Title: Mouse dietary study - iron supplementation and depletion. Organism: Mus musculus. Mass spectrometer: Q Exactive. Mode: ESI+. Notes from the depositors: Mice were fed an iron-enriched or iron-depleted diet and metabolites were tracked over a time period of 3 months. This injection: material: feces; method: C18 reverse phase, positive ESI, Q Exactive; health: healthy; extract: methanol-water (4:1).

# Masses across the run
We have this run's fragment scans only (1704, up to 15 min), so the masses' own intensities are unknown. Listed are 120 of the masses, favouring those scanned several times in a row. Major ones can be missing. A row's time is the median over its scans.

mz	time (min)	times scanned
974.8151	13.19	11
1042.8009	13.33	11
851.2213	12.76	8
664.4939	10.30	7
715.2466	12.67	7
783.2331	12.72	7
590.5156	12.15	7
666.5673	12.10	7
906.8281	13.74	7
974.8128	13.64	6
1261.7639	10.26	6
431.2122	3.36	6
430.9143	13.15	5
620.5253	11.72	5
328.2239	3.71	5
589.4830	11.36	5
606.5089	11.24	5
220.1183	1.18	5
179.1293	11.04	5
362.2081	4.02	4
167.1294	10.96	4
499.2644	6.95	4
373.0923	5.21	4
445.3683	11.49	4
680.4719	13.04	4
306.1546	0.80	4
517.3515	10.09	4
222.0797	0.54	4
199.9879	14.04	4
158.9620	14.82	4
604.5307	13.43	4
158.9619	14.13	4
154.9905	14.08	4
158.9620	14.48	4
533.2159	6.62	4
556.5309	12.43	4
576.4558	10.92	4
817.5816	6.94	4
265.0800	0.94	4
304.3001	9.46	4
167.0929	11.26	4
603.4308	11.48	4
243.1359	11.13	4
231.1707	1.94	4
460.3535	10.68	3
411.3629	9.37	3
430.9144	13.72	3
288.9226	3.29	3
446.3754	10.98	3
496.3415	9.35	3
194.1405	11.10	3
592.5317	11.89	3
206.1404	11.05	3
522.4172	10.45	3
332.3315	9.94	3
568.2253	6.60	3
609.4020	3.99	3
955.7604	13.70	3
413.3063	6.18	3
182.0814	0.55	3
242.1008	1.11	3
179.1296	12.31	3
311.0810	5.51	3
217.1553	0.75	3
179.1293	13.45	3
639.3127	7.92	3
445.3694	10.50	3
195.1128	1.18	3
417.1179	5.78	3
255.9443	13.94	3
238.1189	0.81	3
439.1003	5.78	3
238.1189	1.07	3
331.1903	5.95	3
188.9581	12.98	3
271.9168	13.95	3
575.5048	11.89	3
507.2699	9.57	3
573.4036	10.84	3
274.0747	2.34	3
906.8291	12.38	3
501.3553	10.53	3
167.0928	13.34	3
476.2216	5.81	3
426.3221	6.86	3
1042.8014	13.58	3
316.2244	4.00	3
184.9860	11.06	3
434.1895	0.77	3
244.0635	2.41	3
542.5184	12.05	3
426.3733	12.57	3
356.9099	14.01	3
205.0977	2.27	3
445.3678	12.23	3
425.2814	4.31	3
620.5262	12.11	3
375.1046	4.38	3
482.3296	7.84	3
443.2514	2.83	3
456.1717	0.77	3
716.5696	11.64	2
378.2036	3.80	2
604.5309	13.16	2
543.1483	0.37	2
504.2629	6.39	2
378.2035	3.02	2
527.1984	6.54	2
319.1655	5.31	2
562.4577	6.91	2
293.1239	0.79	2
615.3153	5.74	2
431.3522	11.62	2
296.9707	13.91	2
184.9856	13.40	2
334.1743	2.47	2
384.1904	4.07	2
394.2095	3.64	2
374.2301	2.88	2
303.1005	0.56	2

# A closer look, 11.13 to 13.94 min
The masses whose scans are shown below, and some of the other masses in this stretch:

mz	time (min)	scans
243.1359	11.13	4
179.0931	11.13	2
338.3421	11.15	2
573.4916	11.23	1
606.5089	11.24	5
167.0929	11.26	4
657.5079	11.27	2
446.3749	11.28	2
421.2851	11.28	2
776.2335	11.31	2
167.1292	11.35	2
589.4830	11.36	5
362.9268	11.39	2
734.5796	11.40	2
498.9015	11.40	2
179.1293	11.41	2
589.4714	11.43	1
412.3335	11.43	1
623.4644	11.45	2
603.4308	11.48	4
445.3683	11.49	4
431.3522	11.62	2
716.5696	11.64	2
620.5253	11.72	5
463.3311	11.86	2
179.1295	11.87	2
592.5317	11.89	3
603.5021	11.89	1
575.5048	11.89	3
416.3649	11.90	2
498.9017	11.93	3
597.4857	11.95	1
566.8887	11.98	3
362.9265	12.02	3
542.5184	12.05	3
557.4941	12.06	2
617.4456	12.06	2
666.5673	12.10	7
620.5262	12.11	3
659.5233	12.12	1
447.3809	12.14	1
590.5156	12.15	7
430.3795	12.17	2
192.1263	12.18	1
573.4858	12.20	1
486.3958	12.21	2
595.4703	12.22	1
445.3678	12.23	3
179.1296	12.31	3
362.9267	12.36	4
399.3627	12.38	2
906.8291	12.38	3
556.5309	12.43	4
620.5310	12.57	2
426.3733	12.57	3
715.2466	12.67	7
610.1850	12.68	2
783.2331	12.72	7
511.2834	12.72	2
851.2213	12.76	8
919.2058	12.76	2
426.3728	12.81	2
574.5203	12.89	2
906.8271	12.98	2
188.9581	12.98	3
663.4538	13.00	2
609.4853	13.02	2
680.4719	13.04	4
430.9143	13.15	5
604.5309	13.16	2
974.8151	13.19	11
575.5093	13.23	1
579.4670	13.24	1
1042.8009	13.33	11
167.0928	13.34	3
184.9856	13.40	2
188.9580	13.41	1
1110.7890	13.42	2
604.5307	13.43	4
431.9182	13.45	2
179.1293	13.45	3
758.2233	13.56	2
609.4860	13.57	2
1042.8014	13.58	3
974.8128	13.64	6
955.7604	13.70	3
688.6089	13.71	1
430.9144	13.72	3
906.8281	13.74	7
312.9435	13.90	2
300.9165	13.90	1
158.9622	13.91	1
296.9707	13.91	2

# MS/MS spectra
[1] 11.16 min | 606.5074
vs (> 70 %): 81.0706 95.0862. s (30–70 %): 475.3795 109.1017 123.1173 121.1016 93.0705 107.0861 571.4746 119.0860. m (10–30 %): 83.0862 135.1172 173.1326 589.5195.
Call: Best ion formula, uncertain: C37H68NO5+. Confidence 0.71.
Annotated peaks:
m/z 81.0706 C6H9+
m/z 83.0862 C6H11+
m/z 93.0705 C7H9+
m/z 95.0862 C7H11+
m/z 107.0861 C8H11+
m/z 109.1017 C8H13+
m/z 119.0860 C9H11+
m/z 121.1016 C9H13+
m/z 123.1173 C9H15+
m/z 135.1172 C10H15+
m/z 173.1326 C13H17+
m/z 475.3795 C30H51O4+ (loss of C7H17NO)
m/z 571.4746 C37H63O4+ (loss of H2O + NH3)

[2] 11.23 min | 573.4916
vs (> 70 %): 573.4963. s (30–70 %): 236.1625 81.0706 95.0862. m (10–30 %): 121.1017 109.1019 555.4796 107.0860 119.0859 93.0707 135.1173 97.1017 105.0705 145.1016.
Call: Small ions: 145.1016 C11H13+, 135.1173 C10H15+, 121.1017 C9H13+, 119.0859 C9H11+, 109.1019 C8H13+, 107.0860 C8H11+, 105.0705 C8H9+, 97.1017 C7H13+, 95.0862 C7H11+, 93.0707 C7H9+, 81.0706 C6H9+.

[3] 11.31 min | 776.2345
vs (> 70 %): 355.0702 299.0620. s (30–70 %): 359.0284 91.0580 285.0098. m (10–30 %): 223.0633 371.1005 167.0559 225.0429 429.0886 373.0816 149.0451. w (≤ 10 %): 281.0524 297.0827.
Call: Reads as siloxane background ion. Confidence 0.95.

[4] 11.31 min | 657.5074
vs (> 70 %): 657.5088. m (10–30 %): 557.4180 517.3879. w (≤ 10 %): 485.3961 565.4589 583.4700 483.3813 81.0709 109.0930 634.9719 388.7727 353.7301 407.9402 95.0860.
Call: Small ions: 95.0860 C7H11+. Formula candidates: C36H69N2O8+, score 0.18; C39H70NaO6+, score 0.16.

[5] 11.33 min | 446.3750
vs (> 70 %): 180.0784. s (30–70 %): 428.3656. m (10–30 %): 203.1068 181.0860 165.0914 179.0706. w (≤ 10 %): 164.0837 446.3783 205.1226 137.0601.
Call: Mass differences fit H2O to 428.3656. Formula candidates: C25H53NO3P+, score 0.13.

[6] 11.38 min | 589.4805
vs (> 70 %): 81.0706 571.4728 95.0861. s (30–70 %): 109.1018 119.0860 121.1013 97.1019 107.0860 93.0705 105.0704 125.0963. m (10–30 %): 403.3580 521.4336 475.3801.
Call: Best ion formula, uncertain: C37H65O5+. This ion alone may not settle the call. Confidence 0.71.
Annotated peaks:
m/z 81.0706 C6H9+
m/z 93.0705 C7H9+
m/z 95.0861 C7H11+
m/z 97.1019 C7H13+
m/z 105.0704 C8H9+
m/z 107.0860 C8H11+
m/z 109.1018 C8H13+
m/z 119.0860 C9H11+
m/z 121.1013 C9H13+
m/z 125.0963 C8H13O+
m/z 403.3580 C27H47O2+ (loss of C10H18O3)
m/z 475.3801 C30H51O4+ (loss of C7H14O)
m/z 571.4728 C37H63O4+ (loss of H2O)

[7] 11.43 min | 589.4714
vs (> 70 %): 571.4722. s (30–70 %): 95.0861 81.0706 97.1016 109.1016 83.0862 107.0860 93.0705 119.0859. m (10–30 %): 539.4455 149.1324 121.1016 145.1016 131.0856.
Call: Small ions: 149.1324 C11H17+, 145.1016 C11H13+, 131.0856 C10H11+, 121.1016 C9H13+, 119.0859 C9H11+, 109.1016 C8H13+, 107.0860 C8H11+, 97.1016 C7H13+, 95.0861 C7H11+, 93.0705 C7H9+, 83.0862 C6H11+, 81.0706 C6H9+.

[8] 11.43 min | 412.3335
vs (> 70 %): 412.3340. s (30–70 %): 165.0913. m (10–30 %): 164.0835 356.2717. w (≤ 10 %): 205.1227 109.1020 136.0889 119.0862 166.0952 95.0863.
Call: Mass differences fit C4H8 to 356.2717. Small ions: 109.1020 C8H13+.

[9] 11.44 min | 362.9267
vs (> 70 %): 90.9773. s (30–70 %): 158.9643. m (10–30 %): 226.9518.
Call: Reads as salt cluster ion. Confidence 0.94.

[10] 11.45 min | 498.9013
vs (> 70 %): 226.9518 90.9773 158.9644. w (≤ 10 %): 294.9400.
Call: Reads as salt cluster ion. Confidence 0.96.

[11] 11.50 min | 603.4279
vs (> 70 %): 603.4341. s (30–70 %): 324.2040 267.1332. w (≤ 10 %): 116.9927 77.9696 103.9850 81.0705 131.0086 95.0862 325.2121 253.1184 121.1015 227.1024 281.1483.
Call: Small ions: 121.1015 C9H13+, 95.0862 C7H11+, 81.0705 C6H9+.

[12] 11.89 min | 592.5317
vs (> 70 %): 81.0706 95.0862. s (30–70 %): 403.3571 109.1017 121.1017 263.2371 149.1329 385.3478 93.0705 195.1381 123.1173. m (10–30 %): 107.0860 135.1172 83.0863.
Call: Best ion formula, uncertain: C37H70NO4+. This ion alone may not settle the call. Confidence 0.84.
Annotated peaks:
m/z 81.0706 C6H9+
m/z 83.0863 C6H11+
m/z 93.0705 C7H9+
m/z 95.0862 C7H11+
m/z 107.0860 C8H11+
m/z 109.1017 C8H13+
m/z 121.1017 C9H13+
m/z 123.1173 C9H15+
m/z 135.1172 C10H15+
m/z 149.1329 C11H17+
m/z 195.1381 C12H19O2+
m/z 263.2371 C18H31O+
m/z 403.3571 C27H47O2+ (loss of C10H23NO2)

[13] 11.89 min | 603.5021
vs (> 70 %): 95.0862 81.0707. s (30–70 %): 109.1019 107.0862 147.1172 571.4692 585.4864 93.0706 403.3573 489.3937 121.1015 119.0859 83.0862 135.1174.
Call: Best ion formula, uncertain: C38H67O5+. A better scan would help confirm this. Confidence 0.70.
Annotated peaks:
m/z 81.0707 C6H9+
m/z 83.0862 C6H11+
m/z 93.0706 C7H9+
m/z 95.0862 C7H11+
m/z 107.0862 C8H11+
m/z 109.1019 C8H13+
m/z 119.0859 C9H11+
m/z 121.1015 C9H13+
m/z 135.1174 C10H15+
m/z 147.1172 C11H15+
m/z 403.3573 C27H47O2+
m/z 489.3937 C31H53O4+ (loss of C7H14O)
m/z 585.4864 C38H65O4+ (loss of H2O)

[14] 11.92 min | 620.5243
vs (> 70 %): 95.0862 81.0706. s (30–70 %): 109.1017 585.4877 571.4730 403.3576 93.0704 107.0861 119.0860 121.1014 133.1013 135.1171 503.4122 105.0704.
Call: Best ion formula, uncertain: C38H70NO5+.
Annotated peaks:
m/z 81.0706 C6H9+
m/z 93.0704 C7H9+
m/z 95.0862 C7H11+
m/z 105.0704 C8H9+
m/z 107.0861 C8H11+
m/z 109.1017 C8H13+
m/z 119.0860 C9H11+
m/z 121.1014 C9H13+
m/z 133.1013 C10H13+
m/z 135.1171 C10H15+
m/z 403.3576 C27H47O2+
m/z 503.4122 C32H55O4+ (loss of C6H15NO)
m/z 571.4730 C37H63O4+
m/z 585.4877 C38H65O4+ (loss of H2O + NH3)

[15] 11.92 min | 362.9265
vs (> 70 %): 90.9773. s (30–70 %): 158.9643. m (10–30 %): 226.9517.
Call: Reads as salt cluster ion. Confidence 0.94.

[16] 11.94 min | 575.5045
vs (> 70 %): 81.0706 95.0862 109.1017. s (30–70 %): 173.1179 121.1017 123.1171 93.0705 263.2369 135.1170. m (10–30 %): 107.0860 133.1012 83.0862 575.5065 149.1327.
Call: Likely formula C37H68O5 ([M+H-H2O]+, ion C37H67O4+). A better scan would help confirm this. Confidence 0.79.
Annotated peaks:
m/z 81.0706 C6H9+
m/z 83.0862 C6H11+
m/z 93.0705 C7H9+
m/z 95.0862 C7H11+
m/z 107.0860 C8H11+
m/z 109.1017 C8H13+
m/z 121.1017 C9H13+
m/z 123.1171 C9H15+
m/z 133.1012 C10H13+
m/z 135.1170 C10H15+
m/z 149.1327 C11H17+
m/z 173.1179 C9H17O3+
m/z 263.2369 C18H31O+
m/z 575.5065 C37H67O4+ precursor

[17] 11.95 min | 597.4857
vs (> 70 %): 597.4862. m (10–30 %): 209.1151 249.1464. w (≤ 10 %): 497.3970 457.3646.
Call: Best ion formula, uncertain: C37H66NaO4+. This ion alone may not settle the call. Confidence 0.89.
Annotated peaks:
m/z 209.1151 C10H18NaO3+
m/z 249.1464 C13H22NaO3+
m/z 457.3646 C28H50NaO3+ (loss of C9H16O)
m/z 497.3970 C31H54NaO3+ (loss of C6H12O)
m/z 597.4862 C37H66NaO4+ precursor

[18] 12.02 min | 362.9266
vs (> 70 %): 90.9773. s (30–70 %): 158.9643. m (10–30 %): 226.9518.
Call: Reads as salt cluster ion. Confidence 0.94.

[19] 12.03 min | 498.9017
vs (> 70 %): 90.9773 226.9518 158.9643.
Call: Reads as salt cluster ion. Confidence 0.96.

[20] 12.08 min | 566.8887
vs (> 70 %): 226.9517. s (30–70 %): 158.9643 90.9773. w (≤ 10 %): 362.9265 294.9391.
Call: Reads as salt cluster ion. Confidence 0.80.

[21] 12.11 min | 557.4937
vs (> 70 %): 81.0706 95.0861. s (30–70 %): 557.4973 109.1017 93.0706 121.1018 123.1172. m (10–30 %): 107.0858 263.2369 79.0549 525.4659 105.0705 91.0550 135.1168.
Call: Best ion formula, uncertain: C37H65O3+. Confidence 0.69.
Annotated peaks:
m/z 79.0549 C6H7+
m/z 81.0706 C6H9+
m/z 91.0550 C7H7+
m/z 93.0706 C7H9+
m/z 95.0861 C7H11+
m/z 105.0705 C8H9+
m/z 107.0858 C8H11+
m/z 109.1017 C8H13+
m/z 121.1018 C9H13+
m/z 123.1172 C9H15+
m/z 135.1168 C10H15+
m/z 263.2369 C18H31O+
m/z 525.4659 C36H61O2+ (loss of CH4O)
m/z 557.4973 C37H65O3+ precursor

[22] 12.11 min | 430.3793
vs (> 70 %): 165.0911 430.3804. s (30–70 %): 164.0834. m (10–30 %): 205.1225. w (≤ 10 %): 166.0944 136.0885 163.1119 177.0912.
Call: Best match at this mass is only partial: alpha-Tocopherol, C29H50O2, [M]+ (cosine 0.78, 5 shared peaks).

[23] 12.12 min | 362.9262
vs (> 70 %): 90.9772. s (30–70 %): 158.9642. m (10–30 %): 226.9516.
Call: Reads as salt cluster ion. Confidence 0.80.

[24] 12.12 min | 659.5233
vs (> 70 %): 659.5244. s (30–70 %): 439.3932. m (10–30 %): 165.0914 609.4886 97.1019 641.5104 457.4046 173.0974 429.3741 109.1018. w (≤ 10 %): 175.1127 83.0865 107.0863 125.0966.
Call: Formula candidates: C41H71O6+, score 0.78; C39H72NaO6+, score 0.16. If right, neutral C41H70O6, [M+H]+. If C41H71O6+: assigned product ions: 609.4886 C40H65O4+, 457.4046 C31H53O2+, 439.3932 C31H51O+, 429.3741 C29H49O2+, 175.1127 C12H15O+, 173.0974 C12H13O+, 165.0914 C10H13O2+, 125.0966 C8H13O+, 109.1018 C8H13+, 107.0863 C8H11+, 97.1019 C7H13+, 83.0865 C6H11+.

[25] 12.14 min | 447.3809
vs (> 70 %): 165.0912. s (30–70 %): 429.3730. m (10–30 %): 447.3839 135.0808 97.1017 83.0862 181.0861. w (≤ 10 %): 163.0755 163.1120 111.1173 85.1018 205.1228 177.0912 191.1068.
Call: Likely formula C29H50O3 ([M+H]+, ion C29H51O3+). Confidence 0.85. Class: Prenol lipids.
Possible structures for C29H50O3 [M+H]+ (probability):
Tocopherylquinone, CC1=C(C)C(=O)C(CCC(C)(O)CCCC(C)CCCC(C)CCCC(C)C)=C(C)C1=O, p=50%
CC1=C(C)C(=O)C2(CCC(C)CCCC(C)CCCC(C)CCCC(C)C)OC2(C)C1=O, p=6%
CC1=C(C)C2=C(CCC(C)(CCCC(C)CCCC(C)CCCC(C)C)O2)C(C)(O)C1=O, p=6%
Cc1c(O)c(C)c2c(c1CO)OC(C)(CCCC(C)CCCC(C)CCCC(C)C)CC2, p=5%
CC1=C(C)C(C)(O)C(=O)C2=C1OC(C)(CCCC(C)CCCC(C)CCCC(C)C)CC2, p=4%
other, p=29%
Annotated peaks:
m/z 83.0862 C6H11+
m/z 85.1018 C6H13+
m/z 97.1017 C7H13+
m/z 111.1173 C8H15+
m/z 135.0808 C9H11O+
m/z 163.0755 C10H11O2+
m/z 163.1120 C11H15O+
m/z 165.0912 C10H13O2+
m/z 177.0912 C11H13O2+
m/z 181.0861 C10H13O3+
m/z 191.1068 C12H15O2+
m/z 205.1228 C13H17O2+
m/z 429.3730 C29H49O2+ (loss of H2O)
m/z 447.3839 C29H51O3+ precursor

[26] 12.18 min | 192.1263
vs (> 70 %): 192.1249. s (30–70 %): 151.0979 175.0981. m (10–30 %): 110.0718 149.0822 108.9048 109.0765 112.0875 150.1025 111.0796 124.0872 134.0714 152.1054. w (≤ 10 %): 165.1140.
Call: Small ions: 150.1025 C8H12N3+, 134.0714 C7H8N3+, 124.0872 C6H10N3+, 109.0765 C6H9N2+.

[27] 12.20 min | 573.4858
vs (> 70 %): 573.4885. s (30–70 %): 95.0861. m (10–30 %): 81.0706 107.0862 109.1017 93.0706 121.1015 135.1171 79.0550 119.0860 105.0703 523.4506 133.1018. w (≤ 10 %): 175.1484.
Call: Best ion formula, uncertain: C37H65O4+. This spectrum alone may not be enough to confirm it. Confidence 0.59.
Annotated peaks:
m/z 79.0550 C6H7+
m/z 81.0706 C6H9+
m/z 93.0706 C7H9+
m/z 95.0861 C7H11+
m/z 105.0703 C8H9+
m/z 107.0862 C8H11+
m/z 109.1017 C8H13+
m/z 119.0860 C9H11+
m/z 121.1015 C9H13+
m/z 133.1018 C10H13+
m/z 135.1171 C10H15+
m/z 175.1484 C13H19+
m/z 523.4506 C36H59O2+
m/z 573.4885 C37H65O4+ precursor

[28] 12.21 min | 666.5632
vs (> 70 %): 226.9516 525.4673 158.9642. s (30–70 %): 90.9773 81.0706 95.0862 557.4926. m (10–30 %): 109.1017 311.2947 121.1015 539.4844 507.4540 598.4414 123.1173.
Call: Best ion formula, uncertain: C40H76NO6+. Confidence 0.69.
Annotated peaks:
m/z 81.0706 C6H9+
m/z 95.0862 C7H11+
m/z 109.1017 C8H13+
m/z 121.1015 C9H13+
m/z 123.1173 C9H15+
m/z 311.2947 C20H39O2+
m/z 539.4844 C37H63O2+
m/z 557.4926 C37H65O3+

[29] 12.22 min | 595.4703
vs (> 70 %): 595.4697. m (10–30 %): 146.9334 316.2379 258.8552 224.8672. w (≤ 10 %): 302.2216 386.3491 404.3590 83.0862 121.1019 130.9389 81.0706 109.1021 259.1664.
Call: Best ion formula, uncertain: C37H64NaO4+. This ion alone may not settle the call.

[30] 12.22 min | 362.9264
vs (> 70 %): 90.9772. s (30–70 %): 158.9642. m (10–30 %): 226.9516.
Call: Reads as salt cluster ion. Confidence 0.94.

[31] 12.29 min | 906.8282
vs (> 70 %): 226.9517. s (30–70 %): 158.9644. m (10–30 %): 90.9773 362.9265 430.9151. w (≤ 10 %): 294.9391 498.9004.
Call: Reads as salt cluster ion. A better scan would help confirm this. Confidence 0.88.

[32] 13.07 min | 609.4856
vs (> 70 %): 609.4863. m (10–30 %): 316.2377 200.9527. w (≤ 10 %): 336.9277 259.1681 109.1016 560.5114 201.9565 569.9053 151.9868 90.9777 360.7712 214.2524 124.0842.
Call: The ion is C38H66NaO4+. This ion alone may not settle the call.

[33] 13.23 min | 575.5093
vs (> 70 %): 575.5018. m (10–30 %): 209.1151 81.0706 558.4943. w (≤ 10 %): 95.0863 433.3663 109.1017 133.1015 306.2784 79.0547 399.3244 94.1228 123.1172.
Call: Small ions: 133.1015 C10H13+, 123.1172 C9H15+, 109.1017 C8H13+, 95.0863 C7H11+, 81.0706 C6H9+, 79.0547 C6H7+.

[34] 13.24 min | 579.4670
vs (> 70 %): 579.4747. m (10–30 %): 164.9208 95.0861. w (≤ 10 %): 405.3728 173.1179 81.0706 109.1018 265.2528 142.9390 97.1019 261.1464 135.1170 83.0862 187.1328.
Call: Small ions: 173.1179 C9H17O3+, 135.1170 C10H15+, 109.1018 C8H13+, 97.1019 C7H13+, 95.0861 C7H11+, 83.0862 C6H11+, 81.0706 C6H9+.

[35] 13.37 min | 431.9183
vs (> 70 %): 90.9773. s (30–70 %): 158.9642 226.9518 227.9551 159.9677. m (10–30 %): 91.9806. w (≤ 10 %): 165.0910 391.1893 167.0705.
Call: Reads as inorganic or metal-containing ion. Confidence 0.80.

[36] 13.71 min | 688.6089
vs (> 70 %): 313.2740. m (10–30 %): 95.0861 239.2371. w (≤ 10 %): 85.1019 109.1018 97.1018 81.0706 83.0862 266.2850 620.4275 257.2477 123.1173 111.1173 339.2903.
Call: Best ion formula, uncertain: C40H82NO7+. Confidence 0.64.
Possible structures for C40H78O7 [M+NH4]+ (probability):
CCCCCCCCCCCCCCCC(=O)OCC(COCCOCCOC)OC(=O)CCCCCCCCCCCCCCC, p=9%
CCCCCCCCCCCCCCCCCC(=O)OCC(O)COCC(O)COC(=O)CCCCCCCCCCCCCCC (in silico), p=4%
CCCCCCCCCCCCCCCCCC(=O)OCC(CO)OC(CO)COC(=O)CCCCCCCCCCCCCCC, p=4%
other, p=83%
Annotated peaks:
m/z 81.0706 C6H9+
m/z 83.0862 C6H11+
m/z 85.1019 C6H13+
m/z 95.0861 C7H11+
m/z 97.1018 C7H13+
m/z 109.1018 C8H13+
m/z 123.1173 C9H15+
m/z 239.2371 C16H31O+
m/z 257.2477 C16H33O2+
m/z 266.2850 C18H36N+
m/z 313.2740 C19H37O3+

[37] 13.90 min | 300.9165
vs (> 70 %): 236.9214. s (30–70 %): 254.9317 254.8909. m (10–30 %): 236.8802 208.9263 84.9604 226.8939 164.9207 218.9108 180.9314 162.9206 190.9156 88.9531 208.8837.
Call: Reads as inorganic or metal-containing ion. Confidence 0.80.

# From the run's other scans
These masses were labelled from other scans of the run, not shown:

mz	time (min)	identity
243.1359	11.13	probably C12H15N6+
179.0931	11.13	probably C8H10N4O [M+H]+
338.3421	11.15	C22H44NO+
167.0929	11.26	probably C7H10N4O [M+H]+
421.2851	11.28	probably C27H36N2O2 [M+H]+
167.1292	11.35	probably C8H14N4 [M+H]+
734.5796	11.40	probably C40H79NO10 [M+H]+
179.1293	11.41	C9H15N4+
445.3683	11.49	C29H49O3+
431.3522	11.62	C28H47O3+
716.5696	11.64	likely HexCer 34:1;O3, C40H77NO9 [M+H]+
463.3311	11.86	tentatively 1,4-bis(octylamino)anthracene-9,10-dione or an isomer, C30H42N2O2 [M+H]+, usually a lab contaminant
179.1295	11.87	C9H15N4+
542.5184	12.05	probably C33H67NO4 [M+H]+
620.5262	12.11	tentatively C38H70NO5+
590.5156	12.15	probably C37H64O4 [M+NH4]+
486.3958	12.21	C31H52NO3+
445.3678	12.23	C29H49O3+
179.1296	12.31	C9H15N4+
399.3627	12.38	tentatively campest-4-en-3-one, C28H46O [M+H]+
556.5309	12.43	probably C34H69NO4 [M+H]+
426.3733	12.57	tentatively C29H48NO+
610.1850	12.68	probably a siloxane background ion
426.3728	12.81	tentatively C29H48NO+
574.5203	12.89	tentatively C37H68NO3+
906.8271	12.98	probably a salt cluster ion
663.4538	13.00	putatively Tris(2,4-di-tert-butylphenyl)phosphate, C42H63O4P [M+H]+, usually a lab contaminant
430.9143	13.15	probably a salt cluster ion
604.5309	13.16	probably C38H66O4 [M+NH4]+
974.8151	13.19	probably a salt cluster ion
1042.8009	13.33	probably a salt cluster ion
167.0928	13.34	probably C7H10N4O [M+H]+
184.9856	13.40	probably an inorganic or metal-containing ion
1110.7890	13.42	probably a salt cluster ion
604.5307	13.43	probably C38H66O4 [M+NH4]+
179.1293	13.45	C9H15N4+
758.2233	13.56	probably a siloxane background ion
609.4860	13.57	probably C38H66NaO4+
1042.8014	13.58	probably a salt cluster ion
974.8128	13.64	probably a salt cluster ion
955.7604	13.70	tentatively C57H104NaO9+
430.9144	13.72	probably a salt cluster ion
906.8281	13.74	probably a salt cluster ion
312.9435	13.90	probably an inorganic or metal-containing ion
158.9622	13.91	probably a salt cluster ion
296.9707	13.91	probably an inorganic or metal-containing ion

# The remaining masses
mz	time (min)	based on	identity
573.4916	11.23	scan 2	unlabelled
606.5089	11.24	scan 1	tentatively C37H68NO5+
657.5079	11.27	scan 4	unlabelled
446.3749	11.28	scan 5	unlabelled
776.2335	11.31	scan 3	probably a siloxane background ion
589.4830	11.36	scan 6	tentatively C37H65O5+
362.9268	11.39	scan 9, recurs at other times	probably a salt cluster ion (perhaps background, or a peak's tail)
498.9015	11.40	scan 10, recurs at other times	probably a salt cluster ion (perhaps background, or a peak's tail)
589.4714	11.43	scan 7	unlabelled
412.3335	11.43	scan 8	unlabelled
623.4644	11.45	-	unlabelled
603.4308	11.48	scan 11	unlabelled
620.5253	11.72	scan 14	tentatively C38H70NO5+
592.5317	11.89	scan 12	tentatively C37H70NO4+
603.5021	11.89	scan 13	tentatively C38H67O5+
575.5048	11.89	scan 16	probably C37H68O5 [M+H-H2O]+
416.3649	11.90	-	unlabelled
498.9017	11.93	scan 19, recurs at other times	probably a salt cluster ion (perhaps background, or a peak's tail)
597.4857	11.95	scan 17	tentatively C37H66NaO4+
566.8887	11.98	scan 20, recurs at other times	probably a salt cluster ion (perhaps background, or a peak's tail)
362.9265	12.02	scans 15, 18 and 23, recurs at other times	probably a salt cluster ion (perhaps background, or a peak's tail)
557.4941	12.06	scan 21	tentatively C37H65O3+
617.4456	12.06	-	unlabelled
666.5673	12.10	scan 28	tentatively C40H76NO6+
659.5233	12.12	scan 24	unlabelled
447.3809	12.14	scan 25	probably C29H50O3 [M+H]+
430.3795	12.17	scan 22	unlabelled
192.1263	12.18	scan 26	unlabelled
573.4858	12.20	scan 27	tentatively C37H65O4+
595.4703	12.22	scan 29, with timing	probably [M+Na]+ of the molecule that gives 590.5156 (C37H64O4)
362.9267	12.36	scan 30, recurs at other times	probably a salt cluster ion (perhaps background, or a peak's tail)
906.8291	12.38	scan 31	probably a salt cluster ion
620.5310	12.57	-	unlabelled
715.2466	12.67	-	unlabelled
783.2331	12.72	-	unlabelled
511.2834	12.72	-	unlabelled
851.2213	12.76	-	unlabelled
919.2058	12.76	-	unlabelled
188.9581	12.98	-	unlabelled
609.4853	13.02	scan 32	probably C38H66NaO4+
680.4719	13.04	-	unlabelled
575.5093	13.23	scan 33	unlabelled
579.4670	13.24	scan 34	unlabelled
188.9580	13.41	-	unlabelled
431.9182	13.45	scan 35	probably an inorganic or metal-containing ion
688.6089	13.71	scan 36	tentatively C40H82NO7+
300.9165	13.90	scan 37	probably an inorganic or metal-containing ion

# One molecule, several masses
- At 12.15 min, 2 masses probably come from one molecule, C37H64O4: 590.5156 [M+NH4]+ and 595.4703 [M+Na]+.